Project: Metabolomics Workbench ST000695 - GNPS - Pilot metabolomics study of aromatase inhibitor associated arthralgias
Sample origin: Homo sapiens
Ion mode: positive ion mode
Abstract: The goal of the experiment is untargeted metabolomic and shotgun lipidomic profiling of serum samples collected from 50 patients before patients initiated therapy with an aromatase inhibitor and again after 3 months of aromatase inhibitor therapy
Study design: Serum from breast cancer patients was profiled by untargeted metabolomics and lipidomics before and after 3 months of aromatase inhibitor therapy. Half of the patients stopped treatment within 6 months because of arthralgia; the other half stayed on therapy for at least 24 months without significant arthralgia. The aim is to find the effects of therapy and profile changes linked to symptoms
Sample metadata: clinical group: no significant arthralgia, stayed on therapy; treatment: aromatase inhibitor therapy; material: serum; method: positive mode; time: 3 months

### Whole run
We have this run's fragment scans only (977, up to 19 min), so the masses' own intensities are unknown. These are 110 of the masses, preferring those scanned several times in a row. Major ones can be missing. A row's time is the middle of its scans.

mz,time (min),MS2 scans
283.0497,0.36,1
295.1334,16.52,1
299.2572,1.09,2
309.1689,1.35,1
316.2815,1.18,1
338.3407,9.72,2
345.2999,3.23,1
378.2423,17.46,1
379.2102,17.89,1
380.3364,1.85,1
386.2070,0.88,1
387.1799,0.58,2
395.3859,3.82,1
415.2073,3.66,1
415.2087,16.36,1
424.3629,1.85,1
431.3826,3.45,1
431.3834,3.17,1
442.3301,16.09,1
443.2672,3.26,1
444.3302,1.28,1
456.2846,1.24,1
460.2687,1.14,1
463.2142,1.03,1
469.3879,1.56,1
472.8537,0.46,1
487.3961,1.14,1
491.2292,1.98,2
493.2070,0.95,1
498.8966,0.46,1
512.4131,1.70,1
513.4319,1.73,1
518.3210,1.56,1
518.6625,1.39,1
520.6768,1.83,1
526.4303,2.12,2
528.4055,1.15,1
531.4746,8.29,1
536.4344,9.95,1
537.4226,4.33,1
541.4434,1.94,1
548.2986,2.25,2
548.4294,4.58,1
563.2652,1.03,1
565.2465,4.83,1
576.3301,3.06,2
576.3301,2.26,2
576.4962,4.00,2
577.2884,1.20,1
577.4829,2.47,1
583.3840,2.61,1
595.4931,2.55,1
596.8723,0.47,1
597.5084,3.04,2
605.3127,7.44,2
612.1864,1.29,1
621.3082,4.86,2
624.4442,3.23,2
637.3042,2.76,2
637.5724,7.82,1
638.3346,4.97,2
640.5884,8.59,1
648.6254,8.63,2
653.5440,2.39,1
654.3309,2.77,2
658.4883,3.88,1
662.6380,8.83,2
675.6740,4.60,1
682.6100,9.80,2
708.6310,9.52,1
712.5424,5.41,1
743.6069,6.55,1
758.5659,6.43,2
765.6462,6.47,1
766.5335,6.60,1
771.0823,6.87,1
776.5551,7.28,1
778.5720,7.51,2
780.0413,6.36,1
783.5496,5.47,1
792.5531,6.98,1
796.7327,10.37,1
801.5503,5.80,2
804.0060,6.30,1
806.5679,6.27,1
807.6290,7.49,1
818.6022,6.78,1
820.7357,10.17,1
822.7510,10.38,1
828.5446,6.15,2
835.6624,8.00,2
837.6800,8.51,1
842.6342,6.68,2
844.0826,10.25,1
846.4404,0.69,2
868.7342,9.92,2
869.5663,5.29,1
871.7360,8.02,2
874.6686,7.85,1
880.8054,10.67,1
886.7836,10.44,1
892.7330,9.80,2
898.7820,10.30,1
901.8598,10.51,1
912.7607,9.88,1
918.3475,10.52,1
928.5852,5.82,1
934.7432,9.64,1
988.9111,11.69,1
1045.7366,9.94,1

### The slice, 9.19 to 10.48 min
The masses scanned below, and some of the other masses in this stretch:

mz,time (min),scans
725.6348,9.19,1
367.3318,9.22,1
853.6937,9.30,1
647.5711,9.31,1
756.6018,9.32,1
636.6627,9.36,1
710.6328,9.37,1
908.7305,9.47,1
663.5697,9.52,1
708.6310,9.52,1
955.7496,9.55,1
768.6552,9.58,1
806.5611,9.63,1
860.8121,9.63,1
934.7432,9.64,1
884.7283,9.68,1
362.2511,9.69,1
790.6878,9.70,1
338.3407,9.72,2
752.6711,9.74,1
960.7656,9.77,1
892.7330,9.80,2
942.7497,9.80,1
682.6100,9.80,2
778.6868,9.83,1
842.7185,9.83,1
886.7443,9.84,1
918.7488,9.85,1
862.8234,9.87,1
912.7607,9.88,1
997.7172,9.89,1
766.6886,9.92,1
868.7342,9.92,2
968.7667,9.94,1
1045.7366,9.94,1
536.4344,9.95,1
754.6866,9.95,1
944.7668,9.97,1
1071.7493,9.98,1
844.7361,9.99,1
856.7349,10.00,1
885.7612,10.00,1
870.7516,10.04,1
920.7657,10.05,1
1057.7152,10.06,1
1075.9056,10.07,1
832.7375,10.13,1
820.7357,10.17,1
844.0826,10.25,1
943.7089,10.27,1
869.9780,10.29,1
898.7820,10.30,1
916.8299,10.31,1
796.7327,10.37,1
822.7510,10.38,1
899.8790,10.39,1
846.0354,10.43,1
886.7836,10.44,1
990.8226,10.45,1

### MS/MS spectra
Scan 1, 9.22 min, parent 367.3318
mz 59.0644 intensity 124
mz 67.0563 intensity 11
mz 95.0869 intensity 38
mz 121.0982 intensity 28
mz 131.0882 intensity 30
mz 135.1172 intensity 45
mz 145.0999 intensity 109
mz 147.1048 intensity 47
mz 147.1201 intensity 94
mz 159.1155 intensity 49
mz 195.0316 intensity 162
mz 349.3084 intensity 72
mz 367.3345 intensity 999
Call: Best ion formula, uncertain: C27H43+. A better scan would help confirm this.

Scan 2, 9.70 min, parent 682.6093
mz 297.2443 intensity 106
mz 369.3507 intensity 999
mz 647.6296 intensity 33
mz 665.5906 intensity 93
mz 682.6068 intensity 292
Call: Lipid CE 18:2;O (C45H76O3, [M+NH4]+); chains and positions are not fixed.
Peak assignments:
297.2443 C18H33O3+
369.3507 C27H45+
665.5906 C45H77O3+
682.6068 C45H80NO3+ precursor

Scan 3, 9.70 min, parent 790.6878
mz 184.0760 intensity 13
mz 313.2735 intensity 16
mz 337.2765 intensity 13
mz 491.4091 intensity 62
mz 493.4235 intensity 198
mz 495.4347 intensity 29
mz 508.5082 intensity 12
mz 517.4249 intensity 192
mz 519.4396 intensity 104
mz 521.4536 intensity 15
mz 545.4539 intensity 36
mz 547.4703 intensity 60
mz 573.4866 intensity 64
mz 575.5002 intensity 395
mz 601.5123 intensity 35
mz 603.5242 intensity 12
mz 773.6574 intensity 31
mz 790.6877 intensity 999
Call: Lipid: TG 46:3 (C49H88O6, [M+NH4]+). Sum composition; the individual chains are not resolved.
Peak assignments:
313.2735 C19H37O3+
491.4091 C31H55O4+
493.4235 C31H57O4+
517.4249 C33H57O4+
519.4396 C33H59O4+
545.4539 C35H61O4+
547.4703 C35H63O4+
573.4866 C37H65O4+
790.6877 C49H92NO6+ precursor

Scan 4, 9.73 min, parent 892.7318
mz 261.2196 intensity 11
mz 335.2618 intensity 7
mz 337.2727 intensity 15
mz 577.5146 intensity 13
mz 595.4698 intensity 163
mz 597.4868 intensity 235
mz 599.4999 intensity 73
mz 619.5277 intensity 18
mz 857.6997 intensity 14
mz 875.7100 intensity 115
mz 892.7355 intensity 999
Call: Lipid: TG 54:8 (C57H94O6, [M+NH4]+).
Peak assignments:
337.2727 C21H37O3+
595.4698 C39H63O4+
597.4868 C39H65O4+
619.5277 C39H71O5+
857.6997 C57H93O5+
875.7100 C57H95O6+
892.7355 C57H98NO6+ precursor

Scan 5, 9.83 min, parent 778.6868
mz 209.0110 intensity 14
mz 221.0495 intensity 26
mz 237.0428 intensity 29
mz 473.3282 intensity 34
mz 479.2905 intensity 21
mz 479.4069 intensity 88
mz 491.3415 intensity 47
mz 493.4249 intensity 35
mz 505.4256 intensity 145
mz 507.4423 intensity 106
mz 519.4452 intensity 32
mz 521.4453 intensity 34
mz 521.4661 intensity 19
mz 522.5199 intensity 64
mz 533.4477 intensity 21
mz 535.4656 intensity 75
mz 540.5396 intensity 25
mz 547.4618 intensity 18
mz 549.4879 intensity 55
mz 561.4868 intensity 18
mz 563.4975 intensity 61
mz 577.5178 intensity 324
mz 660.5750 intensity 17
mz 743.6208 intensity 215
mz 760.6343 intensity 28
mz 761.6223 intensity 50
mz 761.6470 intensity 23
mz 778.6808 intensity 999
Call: triacylglycerol; TG 45:2; C48H88O6; [M+NH4]+.
Peak assignments:
479.4069 C30H55O4+
493.4249 C31H57O4+
505.4256 C32H57O4+
507.4423 C32H59O4+
519.4452 C33H59O4+
521.4453 C32H59NO4+•
540.5396 C34H70NO3+
549.4879 C35H65O4+
561.4868 C36H65O4+
577.5178 C37H69O4+

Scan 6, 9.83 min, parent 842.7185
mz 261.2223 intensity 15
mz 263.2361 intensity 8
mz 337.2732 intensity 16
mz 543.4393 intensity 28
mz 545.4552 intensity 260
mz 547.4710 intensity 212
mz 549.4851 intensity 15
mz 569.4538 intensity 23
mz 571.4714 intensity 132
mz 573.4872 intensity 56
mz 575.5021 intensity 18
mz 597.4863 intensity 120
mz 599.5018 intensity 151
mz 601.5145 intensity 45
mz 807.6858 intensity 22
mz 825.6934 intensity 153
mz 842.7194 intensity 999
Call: Lipid: TG 50:5 (C53H92O6, [M+NH4]+).
Peak assignments:
261.2223 C18H29O+
337.2732 C21H37O3+
543.4393 C35H59O4+
545.4552 C35H61O4+
547.4710 C35H63O4+
549.4851 C35H65O4+
569.4538 C37H61O4+
571.4714 C37H63O4+
573.4872 C37H65O4+
575.5021 C37H67O4+
597.4863 C39H65O4+
599.5018 C39H67O4+
807.6858 C53H91O5+
825.6934 C53H93O6+
842.7194 C53H96NO6+ precursor

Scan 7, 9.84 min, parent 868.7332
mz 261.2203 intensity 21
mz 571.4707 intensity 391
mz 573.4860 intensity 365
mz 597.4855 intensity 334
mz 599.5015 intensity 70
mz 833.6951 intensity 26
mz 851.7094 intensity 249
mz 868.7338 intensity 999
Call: triacylglycerol; TG 52:6; C55H94O6; [M+NH4]+.
Peak assignments:
261.2203 C18H29O+
571.4707 C37H63O4+
573.4860 C37H65O4+
597.4855 C39H65O4+
599.5015 C39H67O4+
851.7094 C55H95O6+
868.7338 C55H98NO6+ precursor

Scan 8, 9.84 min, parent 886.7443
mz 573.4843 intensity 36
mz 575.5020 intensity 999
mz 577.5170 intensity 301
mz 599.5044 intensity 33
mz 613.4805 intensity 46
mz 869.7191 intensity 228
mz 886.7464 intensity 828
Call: Best ion formula, uncertain: C55H100NO7+.
Peak assignments:
575.5020 C37H67O4+
577.5170 C37H69O4+
613.4805 C39H65O5+
869.7191 C55H97O7+
886.7464 C55H100NO7+ precursor

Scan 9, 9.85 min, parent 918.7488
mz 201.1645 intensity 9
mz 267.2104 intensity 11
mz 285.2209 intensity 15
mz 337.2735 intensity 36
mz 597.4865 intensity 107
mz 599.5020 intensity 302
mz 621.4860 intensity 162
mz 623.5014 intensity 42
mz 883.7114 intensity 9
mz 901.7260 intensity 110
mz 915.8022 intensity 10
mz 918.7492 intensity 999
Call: Level 3: TG 56:9 | C59H96O6 | [M+NH4]+.
Peak assignments:
285.2209 C20H29O+
337.2735 C21H37O3+
597.4865 C39H65O4+
599.5020 C39H67O4+
621.4860 C41H65O4+
623.5014 C41H67O4+
901.7260 C59H97O6+
918.7492 C59H100NO6+ precursor

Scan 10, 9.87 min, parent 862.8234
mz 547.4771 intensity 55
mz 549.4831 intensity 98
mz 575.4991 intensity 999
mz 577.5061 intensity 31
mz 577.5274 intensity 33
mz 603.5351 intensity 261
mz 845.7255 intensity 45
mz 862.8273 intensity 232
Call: Best ion formula, uncertain: C55H108NO5+. A better scan would help confirm this. Some main peaks are unassigned, so the spectrum may be mixed.

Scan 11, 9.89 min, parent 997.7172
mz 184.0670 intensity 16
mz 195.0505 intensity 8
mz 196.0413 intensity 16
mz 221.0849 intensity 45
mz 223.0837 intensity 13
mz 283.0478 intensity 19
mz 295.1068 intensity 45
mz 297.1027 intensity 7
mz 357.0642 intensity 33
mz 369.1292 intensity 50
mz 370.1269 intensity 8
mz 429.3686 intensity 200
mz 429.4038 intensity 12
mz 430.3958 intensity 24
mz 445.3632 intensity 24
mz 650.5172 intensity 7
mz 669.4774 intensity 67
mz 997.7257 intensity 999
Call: Best ion formula, uncertain: C65H98NaO6+.
Peak assignments:
429.3686 C27H50NaO2+
445.3632 C27H50NaO3+
997.7257 C65H98NaO6+ precursor

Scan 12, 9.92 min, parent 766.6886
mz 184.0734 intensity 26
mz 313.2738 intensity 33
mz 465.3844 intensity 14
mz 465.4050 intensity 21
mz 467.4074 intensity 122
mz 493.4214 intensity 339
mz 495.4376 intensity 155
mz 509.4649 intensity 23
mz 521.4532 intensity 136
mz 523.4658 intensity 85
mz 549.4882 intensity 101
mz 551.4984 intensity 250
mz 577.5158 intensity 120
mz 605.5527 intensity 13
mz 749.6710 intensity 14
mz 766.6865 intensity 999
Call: Lipid: TG 44:1 (C47H88O6, [M+NH4]+).
Peak assignments:
313.2738 C19H37O3+
467.4074 C29H55O4+
549.4882 C35H65O4+
749.6710 C47H89O6+
766.6865 C47H92NO6+ precursor

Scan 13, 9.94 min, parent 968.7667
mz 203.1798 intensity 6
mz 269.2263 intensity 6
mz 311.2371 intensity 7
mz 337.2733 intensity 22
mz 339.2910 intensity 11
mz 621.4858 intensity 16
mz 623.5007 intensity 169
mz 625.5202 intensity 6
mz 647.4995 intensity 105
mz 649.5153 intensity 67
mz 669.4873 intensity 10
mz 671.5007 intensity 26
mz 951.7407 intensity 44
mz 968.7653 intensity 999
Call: Lipid: TG 60:12 (C63H98O6, [M+NH4]+).
Peak assignments:
311.2371 C22H31O+
337.2733 C21H37O3+
339.2910 C21H39O3+
621.4858 C41H65O4+
623.5007 C41H67O4+
669.4873 C45H65O4+
671.5007 C45H67O4+
951.7407 C63H99O6+
968.7653 C63H102NO6+ precursor

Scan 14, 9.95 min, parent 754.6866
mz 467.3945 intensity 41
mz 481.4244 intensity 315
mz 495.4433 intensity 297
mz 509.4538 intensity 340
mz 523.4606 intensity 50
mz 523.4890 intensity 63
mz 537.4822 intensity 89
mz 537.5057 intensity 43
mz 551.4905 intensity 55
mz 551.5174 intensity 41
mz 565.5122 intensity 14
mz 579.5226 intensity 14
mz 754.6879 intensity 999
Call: [M+NH4]+ of TG 43:0, C46H88O6 (rule-based lipid annotation).
Peak assignments:
481.4244 C30H57O4+
495.4433 C31H59O4+
509.4538 C32H61O4+
754.6879 C46H92NO6+ precursor

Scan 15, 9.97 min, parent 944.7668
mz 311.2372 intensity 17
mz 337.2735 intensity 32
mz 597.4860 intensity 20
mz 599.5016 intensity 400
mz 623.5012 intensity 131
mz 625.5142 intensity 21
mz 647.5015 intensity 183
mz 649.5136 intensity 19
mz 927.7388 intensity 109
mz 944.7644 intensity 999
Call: triacylglycerol; TG 58:10; C61H98O6; [M+NH4]+.
Peak assignments:
311.2372 C22H31O+
337.2735 C21H37O3+
597.4860 C39H65O4+
599.5016 C39H67O4+
623.5012 C41H67O4+
647.5015 C43H67O4+
927.7388 C61H99O6+
944.7644 C61H102NO6+ precursor

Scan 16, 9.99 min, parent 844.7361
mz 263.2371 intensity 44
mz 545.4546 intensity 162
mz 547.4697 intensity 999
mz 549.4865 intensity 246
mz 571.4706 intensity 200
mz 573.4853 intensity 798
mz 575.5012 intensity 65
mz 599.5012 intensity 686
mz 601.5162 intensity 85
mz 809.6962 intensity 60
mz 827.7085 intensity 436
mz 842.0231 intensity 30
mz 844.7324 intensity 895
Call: triacylglycerol; TG 50:4; C53H94O6; [M+NH4]+.
Peak assignments:
263.2371 C18H31O+
545.4546 C35H61O4+
547.4697 C35H63O4+
549.4865 C35H65O4+
571.4706 C37H63O4+
573.4853 C37H65O4+
575.5012 C37H67O4+
599.5012 C39H67O4+
601.5162 C39H69O4+
827.7085 C53H95O6+
844.7324 C53H98NO6+ precursor

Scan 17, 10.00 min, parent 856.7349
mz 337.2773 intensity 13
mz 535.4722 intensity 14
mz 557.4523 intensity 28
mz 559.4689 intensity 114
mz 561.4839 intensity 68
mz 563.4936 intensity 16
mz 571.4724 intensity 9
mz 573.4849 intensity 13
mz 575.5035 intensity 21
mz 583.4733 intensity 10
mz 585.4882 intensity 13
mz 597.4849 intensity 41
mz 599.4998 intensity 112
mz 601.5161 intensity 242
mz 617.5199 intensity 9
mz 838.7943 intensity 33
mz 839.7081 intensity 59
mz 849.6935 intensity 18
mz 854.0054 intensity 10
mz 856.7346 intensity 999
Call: Lipid: TG 51:5 (C54H94O6, [M+NH4]+).
Peak assignments:
535.4722 C34H63O4+
573.4849 C37H65O4+
575.5035 C37H67O4+
583.4733 C38H63O4+
585.4882 C38H65O4+
597.4849 C39H65O4+
601.5161 C39H69O4+
839.7081 C54H95O6+
856.7346 C54H98NO6+ precursor

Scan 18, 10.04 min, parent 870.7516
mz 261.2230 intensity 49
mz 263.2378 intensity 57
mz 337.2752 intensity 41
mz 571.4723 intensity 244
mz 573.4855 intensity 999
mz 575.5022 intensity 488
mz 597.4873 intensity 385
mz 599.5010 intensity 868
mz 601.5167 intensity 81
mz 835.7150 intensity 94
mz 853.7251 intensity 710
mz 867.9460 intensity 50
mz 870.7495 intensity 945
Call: Lipid: TG 52:5 (C55H96O6, [M+NH4]+).
Peak assignments:
261.2230 C18H29O+
263.2378 C18H31O+
337.2752 C21H37O3+
571.4723 C37H63O4+
573.4855 C37H65O4+
575.5022 C37H67O4+
597.4873 C39H65O4+
599.5010 C39H67O4+
601.5167 C39H69O4+
835.7150 C55H95O5+
853.7251 C55H97O6+
870.7495 C55H100NO6+ precursor

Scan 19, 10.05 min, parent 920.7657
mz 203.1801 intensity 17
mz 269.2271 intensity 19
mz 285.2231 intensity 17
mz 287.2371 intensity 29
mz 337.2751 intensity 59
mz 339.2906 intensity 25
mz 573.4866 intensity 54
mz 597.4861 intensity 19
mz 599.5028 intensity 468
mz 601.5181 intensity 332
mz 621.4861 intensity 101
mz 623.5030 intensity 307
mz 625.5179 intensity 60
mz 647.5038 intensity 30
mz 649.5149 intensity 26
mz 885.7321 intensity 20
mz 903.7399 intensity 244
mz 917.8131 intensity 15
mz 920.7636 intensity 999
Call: [M+NH4]+ of TG 56:8, C59H98O6 (rule-based lipid annotation).
Peak assignments:
269.2271 C20H29+
287.2371 C20H31O+
337.2751 C21H37O3+
339.2906 C21H39O3+
573.4866 C37H65O4+
599.5028 C39H67O4+
601.5181 C39H69O4+
621.4861 C41H65O4+
623.5030 C41H67O4+
625.5179 C41H69O4+
647.5038 C43H67O4+
885.7321 C59H97O5+
903.7399 C59H99O6+
920.7636 C59H102NO6+ precursor

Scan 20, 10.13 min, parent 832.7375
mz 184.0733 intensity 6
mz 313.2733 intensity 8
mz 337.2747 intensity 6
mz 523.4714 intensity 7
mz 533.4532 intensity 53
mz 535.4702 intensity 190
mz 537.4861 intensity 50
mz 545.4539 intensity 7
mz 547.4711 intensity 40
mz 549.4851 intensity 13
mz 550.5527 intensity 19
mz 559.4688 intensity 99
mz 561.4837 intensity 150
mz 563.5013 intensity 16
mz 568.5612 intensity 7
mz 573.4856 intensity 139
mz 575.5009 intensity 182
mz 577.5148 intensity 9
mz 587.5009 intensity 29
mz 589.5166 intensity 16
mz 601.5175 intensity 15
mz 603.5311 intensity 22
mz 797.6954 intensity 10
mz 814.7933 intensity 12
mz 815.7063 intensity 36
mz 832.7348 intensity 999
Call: [M+NH4]+ of TG 49:3, C52H94O6 (rule-based lipid annotation).
Peak assignments:
535.4702 C34H63O4+
537.4861 C34H65O4+
547.4711 C35H63O4+
549.4851 C35H65O4+
550.5527 C36H72NO2+
563.5013 C36H67O4+
573.4856 C37H65O4+
575.5009 C37H67O4+
587.5009 C38H67O4+
589.5166 C38H69O4+
601.5175 C39H69O4+
832.7348 C52H98NO6+ precursor

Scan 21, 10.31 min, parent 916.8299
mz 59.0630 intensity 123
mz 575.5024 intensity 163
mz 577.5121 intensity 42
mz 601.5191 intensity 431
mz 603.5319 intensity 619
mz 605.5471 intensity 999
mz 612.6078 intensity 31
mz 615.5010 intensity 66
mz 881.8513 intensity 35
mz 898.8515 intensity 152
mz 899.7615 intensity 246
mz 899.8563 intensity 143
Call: Likely formula C58H106O6 ([M+NH4]+, ion C58H110NO6+).
Peak assignments:
575.5024 C37H67O4+
601.5191 C39H69O4+
603.5319 C39H71O4+
605.5471 C39H73O4+

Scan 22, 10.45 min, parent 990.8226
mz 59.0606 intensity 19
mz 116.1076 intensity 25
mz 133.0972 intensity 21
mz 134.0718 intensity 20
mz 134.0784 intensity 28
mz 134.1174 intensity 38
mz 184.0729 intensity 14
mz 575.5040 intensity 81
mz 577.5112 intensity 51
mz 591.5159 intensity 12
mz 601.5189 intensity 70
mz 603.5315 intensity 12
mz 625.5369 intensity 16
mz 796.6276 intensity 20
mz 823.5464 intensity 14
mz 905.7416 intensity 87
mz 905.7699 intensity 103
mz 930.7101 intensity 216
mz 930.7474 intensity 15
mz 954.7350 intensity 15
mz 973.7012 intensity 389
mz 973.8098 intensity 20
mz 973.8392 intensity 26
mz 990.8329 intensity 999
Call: Low-mass fragments fit 134.1174 C6H16NO2+, 133.0972 C5H13N2O2+, 116.1076 C6H14NO+, 59.0606 C2H7N2+. Formula: undetermined. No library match.

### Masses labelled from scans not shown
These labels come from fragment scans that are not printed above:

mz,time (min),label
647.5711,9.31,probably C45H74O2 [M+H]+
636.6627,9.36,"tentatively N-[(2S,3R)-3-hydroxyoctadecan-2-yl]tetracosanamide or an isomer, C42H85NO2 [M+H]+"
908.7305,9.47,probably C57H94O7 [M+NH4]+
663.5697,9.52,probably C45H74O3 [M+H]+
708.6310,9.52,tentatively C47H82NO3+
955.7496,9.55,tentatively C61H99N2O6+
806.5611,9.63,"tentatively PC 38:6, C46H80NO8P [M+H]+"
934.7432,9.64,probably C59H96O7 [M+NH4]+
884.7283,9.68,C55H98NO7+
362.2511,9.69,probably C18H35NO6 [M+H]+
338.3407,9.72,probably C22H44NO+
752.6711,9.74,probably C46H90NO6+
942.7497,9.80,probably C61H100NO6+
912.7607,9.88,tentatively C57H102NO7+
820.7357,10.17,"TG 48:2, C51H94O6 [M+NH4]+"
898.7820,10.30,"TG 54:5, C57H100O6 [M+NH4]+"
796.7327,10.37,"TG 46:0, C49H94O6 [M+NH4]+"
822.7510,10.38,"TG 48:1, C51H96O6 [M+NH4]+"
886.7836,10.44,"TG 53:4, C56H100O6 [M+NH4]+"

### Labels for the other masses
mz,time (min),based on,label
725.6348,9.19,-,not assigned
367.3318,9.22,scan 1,tentatively C27H43+
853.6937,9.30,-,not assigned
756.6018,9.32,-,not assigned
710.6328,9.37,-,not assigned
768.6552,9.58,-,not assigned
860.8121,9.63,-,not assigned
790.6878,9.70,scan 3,"TG 46:3, C49H88O6 [M+NH4]+"
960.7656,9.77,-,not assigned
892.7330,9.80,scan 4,"TG 54:8, C57H94O6 [M+NH4]+"
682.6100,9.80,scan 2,"CE 18:2;O, C45H76O3 [M+NH4]+"
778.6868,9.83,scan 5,"TG 45:2, C48H88O6 [M+NH4]+"
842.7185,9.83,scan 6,"TG 50:5, C53H92O6 [M+NH4]+"
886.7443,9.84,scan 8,tentatively C55H100NO7+
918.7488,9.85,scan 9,"TG 56:9, C59H96O6 [M+NH4]+"
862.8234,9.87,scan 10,tentatively C55H108NO5+ (the spectrum may be mixed)
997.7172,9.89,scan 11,tentatively C65H98NaO6+
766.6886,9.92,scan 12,"TG 44:1, C47H88O6 [M+NH4]+"
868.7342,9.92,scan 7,"TG 52:6, C55H94O6 [M+NH4]+"
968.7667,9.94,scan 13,"TG 60:12, C63H98O6 [M+NH4]+"
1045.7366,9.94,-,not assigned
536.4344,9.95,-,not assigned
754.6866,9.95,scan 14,"TG 43:0, C46H88O6 [M+NH4]+"
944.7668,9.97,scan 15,"TG 58:10, C61H98O6 [M+NH4]+"
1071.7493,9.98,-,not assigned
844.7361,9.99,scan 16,"TG 50:4, C53H94O6 [M+NH4]+"
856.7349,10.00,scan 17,"TG 51:5, C54H94O6 [M+NH4]+"
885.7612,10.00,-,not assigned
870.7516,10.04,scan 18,"TG 52:5, C55H96O6 [M+NH4]+"
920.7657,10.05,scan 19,"TG 56:8, C59H98O6 [M+NH4]+"
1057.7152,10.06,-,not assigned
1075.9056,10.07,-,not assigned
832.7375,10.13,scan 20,"TG 49:3, C52H94O6 [M+NH4]+"
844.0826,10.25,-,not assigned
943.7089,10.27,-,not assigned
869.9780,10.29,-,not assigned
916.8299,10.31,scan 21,probably C58H106O6 [M+NH4]+
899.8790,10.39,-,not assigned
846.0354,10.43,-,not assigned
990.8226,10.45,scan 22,not assigned